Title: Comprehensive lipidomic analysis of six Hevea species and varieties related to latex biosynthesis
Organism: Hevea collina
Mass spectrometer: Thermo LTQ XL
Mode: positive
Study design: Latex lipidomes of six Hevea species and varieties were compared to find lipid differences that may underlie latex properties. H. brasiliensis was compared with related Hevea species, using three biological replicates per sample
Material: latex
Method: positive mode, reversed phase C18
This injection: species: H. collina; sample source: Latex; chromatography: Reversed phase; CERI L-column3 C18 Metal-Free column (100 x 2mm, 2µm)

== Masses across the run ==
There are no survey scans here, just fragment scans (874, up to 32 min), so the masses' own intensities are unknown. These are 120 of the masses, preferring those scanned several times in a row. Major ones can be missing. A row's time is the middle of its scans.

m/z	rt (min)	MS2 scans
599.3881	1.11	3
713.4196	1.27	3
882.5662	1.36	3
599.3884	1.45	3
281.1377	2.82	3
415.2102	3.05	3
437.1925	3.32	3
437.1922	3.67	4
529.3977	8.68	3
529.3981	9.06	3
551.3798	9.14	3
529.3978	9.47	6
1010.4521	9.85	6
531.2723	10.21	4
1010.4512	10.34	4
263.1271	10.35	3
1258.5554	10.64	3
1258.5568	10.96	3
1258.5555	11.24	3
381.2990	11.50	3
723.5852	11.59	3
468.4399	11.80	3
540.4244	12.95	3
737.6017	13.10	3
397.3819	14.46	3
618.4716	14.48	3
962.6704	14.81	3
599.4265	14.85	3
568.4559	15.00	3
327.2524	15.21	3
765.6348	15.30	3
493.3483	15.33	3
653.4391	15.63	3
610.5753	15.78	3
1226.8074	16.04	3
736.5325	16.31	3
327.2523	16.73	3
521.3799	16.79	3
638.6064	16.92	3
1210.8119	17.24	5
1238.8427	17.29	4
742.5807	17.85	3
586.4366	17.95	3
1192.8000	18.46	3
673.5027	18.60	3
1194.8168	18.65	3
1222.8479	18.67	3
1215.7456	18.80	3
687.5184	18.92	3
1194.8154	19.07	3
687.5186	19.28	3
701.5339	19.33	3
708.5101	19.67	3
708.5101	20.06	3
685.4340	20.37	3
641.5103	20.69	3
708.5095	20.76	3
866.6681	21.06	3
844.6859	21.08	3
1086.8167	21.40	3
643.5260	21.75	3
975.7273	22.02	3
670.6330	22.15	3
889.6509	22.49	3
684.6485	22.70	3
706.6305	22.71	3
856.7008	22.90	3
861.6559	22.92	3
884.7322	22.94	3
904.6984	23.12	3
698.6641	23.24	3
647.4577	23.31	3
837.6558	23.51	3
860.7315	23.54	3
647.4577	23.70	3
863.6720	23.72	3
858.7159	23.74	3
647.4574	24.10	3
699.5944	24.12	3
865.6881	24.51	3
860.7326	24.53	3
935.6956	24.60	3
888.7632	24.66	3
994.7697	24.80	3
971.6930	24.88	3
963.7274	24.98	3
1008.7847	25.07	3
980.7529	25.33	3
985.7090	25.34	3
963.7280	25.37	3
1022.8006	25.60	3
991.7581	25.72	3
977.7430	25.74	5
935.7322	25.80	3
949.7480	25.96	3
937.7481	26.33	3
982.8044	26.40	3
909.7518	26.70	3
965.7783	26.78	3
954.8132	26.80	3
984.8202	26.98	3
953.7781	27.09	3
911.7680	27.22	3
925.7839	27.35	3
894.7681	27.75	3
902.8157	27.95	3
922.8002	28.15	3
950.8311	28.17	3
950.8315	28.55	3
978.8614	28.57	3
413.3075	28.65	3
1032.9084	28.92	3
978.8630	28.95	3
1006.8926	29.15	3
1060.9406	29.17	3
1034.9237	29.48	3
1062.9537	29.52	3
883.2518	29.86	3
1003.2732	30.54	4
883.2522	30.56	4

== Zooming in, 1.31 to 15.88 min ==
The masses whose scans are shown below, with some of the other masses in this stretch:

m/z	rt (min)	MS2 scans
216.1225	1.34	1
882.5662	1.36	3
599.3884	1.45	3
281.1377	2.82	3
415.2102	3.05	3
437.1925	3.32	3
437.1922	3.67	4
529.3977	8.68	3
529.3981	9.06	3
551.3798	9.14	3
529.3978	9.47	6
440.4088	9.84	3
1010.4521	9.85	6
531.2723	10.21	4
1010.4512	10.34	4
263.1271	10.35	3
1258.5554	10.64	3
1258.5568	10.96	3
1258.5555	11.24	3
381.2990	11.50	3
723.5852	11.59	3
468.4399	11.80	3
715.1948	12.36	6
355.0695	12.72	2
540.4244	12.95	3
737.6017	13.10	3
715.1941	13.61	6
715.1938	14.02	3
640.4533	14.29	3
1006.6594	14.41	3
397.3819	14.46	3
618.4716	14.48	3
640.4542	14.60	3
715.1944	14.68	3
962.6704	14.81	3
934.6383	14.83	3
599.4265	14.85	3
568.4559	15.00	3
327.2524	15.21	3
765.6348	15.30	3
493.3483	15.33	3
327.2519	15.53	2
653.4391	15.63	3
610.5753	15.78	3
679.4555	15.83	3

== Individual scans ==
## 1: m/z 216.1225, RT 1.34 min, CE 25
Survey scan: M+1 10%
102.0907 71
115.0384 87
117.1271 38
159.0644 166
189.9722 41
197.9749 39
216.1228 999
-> Composition C10H18NO4+; not identified further.
Fragment ions:
216.1228 C10H18NO4+ precursor
159.0644 C7H11O4+ (C3H7N lost)
117.1271 C7H17O+ (C3HNO3 lost)
115.0384 C5H7O3+
102.0907 C5H12NO+

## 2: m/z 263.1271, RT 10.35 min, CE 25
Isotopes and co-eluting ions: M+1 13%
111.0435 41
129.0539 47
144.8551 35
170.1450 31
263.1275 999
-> Composition C15H19O4+; not identified further.
Possible structures for C15H18O4 [M+H]+ (probability):
CCOC(=O)C12COC(c3ccccc3)OCC1C2, p=14%
CC(OC1C=CC2OCOCC2O1)c1ccccc1, p=5%
not listed, p=81%
Fragment ions:
263.1275 C15H19O4+ precursor
129.0539 C6H9O3+
111.0435 C6H7O2+

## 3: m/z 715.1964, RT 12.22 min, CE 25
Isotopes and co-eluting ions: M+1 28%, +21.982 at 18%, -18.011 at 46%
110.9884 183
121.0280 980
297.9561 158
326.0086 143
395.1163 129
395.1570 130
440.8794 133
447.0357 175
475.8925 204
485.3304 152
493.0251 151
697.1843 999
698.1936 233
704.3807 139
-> Formula C31H36F2N2O13S ([M+H]+), rings plus double bonds: 14. No structure assigned.
Fragment ions:
698.1936 C31H36F2N2O12S+•
697.1843 C31H35F2N2O12S+ (H2O lost)

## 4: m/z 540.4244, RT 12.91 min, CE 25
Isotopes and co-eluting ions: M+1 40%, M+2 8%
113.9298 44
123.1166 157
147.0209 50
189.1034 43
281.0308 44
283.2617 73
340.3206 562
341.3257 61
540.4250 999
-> Composition C31H58NO6+; not identified further.

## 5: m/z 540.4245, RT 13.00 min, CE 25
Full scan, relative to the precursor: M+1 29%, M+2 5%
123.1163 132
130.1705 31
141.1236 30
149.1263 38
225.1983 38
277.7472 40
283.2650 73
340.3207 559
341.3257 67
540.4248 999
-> Composition C31H58NO6+; not identified further.

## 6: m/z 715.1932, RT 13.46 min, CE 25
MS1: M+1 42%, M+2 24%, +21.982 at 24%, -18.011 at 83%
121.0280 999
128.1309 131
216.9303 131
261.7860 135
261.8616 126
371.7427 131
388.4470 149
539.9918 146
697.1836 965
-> Ranked ion formulas (unconfirmed): C45H31O9+, score 0.09.

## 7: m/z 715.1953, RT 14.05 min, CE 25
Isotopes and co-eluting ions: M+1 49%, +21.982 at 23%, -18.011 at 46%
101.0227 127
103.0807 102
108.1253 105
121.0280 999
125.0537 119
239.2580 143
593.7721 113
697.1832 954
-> Neutral losses: H2O to 697.1832. Ranked ion formulas (unconfirmed): C31H37F2N2O13S+, score 0.78; C33H35N2O16+, score 0.20. The first would be C31H36F2N2O13S as [M+H]+. Under C31H37F2N2O13S+: peaks explained: 697.1832 C31H35F2N2O12S+, 125.0537 C3H10FN2S+, 101.0227 C4H5O3+.

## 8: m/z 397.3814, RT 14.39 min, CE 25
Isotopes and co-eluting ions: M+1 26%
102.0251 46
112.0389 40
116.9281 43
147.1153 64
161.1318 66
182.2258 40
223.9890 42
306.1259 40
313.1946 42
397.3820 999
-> Composition C29H49+; not identified further. This scan alone may not settle the call.

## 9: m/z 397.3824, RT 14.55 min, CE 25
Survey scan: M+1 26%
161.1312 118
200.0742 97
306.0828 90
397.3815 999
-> Composition C29H49+; not identified further. This scan alone may not settle the call.

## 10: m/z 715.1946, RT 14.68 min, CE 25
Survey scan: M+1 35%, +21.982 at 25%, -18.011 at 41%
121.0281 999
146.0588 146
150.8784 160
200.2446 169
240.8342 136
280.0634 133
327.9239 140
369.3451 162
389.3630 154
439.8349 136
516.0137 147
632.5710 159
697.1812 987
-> Neutral losses: H2O to 697.1812.

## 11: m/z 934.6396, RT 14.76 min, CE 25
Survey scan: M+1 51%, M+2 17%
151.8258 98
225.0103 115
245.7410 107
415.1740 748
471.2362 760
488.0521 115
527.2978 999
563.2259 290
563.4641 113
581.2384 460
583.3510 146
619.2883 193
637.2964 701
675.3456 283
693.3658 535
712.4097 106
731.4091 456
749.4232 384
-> [M+NH4]+ of C56H84O10; best candidate, uncertain: CC(C)(C)c1cc(CCC(=O)OCC(CO)(COC(=O)CCc2cc(C(C)(C)C)c(O)c(C(C)(C)C)c2)COC(=O)CCc2cc(C(C)(C)C)c(O)c(C(C)(C)C)c2)cc(C(C)(C)C)c1O.
Possible structures for C56H84O10 [M+NH4]+ (probability):
CC(C)(C)c1cc(CCC(=O)OCC(CO)(COC(=O)CCc2cc(C(C)(C)C)c(O)c(C(C)(C)C)c2)COC(=O)CCc2cc(C(C)(C)C)c(O)c(C(C)(C)C)c2)cc(C(C)(C)C)c1O, p=66%
not listed, p=34%
Fragment ions:
749.4232 C44H61O10+
637.2964 C36H45O10+
563.4641 C35H63O5+
527.2978 C31H43O7+
471.2362 C27H35O7+
415.1740 C23H27O7+

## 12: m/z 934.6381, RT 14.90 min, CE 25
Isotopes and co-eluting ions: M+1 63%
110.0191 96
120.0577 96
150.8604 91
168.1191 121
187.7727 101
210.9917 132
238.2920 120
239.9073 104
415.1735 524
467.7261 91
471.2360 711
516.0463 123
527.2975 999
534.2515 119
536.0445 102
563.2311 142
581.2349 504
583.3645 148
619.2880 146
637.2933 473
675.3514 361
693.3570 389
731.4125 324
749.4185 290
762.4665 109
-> [M+NH4]+ of C56H84O10; best candidate, uncertain: CC(C)(C)c1cc(CCC(=O)OCC(CO)(COC(=O)CCc2cc(C(C)(C)C)c(O)c(C(C)(C)C)c2)COC(=O)CCc2cc(C(C)(C)C)c(O)c(C(C)(C)C)c2)cc(C(C)(C)C)c1O.

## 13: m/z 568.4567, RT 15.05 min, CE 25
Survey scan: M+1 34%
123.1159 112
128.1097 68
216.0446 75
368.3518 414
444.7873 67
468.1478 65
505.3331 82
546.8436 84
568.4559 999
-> Ion formula probably C33H62NO6+.

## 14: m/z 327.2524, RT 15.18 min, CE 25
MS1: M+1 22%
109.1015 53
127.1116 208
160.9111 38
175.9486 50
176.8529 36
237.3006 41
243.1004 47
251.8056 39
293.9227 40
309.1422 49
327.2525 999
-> Composition C19H35O4+; not identified further.

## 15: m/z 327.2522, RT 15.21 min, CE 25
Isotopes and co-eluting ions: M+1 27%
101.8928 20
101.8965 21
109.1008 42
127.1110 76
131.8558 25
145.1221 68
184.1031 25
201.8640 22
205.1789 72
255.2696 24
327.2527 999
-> Composition C19H35O4+; not identified further. This scan alone may not settle the call.
Fragment ions:
327.2527 C19H35O4+ precursor
205.1789 C11H25O3+
145.1221 C8H17O2+
127.1110 C8H15O+
109.1008 C8H13+

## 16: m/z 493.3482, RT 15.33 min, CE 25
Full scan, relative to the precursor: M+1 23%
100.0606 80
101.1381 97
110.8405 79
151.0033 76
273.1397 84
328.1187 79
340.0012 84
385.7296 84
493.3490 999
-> Ion formula probably C27H50NaO6+. This scan alone may not settle the call.

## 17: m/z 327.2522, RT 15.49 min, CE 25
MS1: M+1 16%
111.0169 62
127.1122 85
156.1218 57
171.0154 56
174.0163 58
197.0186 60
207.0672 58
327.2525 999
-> Ion formula probably C19H35O4+. This scan alone may not settle the call.

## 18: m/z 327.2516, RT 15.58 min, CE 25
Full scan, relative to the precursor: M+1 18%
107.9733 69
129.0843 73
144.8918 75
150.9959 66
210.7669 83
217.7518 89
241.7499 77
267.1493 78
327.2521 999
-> Ion formula probably C19H35O4+. This scan alone may not settle the call.

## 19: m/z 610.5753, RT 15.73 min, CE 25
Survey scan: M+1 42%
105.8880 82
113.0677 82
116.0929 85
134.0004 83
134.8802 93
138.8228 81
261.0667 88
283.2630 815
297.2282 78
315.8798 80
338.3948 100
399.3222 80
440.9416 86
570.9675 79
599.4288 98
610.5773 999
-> Ion formula probably C38H76NO4+.

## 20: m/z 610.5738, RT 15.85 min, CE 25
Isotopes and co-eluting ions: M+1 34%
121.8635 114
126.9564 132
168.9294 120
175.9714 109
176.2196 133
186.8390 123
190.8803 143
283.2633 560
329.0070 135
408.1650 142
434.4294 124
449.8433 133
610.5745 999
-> Ion formula probably C38H76NO4+. This scan alone may not settle the call.

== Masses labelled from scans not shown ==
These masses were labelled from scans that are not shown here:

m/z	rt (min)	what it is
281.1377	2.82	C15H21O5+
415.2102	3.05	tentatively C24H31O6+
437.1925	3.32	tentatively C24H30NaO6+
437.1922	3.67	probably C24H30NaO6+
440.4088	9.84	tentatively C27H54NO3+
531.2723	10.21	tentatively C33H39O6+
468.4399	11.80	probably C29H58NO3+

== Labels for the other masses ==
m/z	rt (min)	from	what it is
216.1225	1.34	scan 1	C10H18NO4+
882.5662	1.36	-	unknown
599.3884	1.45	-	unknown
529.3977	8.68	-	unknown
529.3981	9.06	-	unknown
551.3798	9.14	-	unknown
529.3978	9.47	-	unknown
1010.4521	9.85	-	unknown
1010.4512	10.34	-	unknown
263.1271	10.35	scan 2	C15H19O4+
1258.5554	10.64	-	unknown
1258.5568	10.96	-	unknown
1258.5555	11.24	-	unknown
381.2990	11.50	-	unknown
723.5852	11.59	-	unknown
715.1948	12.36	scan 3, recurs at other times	probably C31H36F2N2O13S [M+H]+ (perhaps background, or a peak's tail)
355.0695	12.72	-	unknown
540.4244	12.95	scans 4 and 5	probably C31H58NO6+
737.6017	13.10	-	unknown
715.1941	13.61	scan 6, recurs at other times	unknown (perhaps background, or a peak's tail)
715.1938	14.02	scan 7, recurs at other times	unknown (perhaps background, or a peak's tail)
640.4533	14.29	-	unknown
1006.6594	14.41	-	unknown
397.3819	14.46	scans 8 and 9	probably C29H49+
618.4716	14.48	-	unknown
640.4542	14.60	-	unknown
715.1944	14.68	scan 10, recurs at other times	unknown (perhaps background, or a peak's tail)
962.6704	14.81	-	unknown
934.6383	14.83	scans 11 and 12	tentatively CC(C)(C)c1cc(CCC(=O)OCC(CO)(COC(=O)CCc2cc(C(C)(C)C)c(O)c(C(C)(C)C)c2)COC(=O)CCc2cc(C(C)(C)C)c(O)c(C(C)(C)C)c2)cc(C(C)(C)C)c1O, C56H84O10 [M+NH4]+, usually a lab contaminant
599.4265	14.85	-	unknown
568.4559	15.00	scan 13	tentatively C33H62NO6+
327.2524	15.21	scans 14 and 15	probably C19H35O4+
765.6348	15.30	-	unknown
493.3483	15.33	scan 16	tentatively C27H50NaO6+
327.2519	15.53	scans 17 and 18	tentatively C19H35O4+
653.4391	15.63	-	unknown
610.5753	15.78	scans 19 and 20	tentatively C38H76NO4+
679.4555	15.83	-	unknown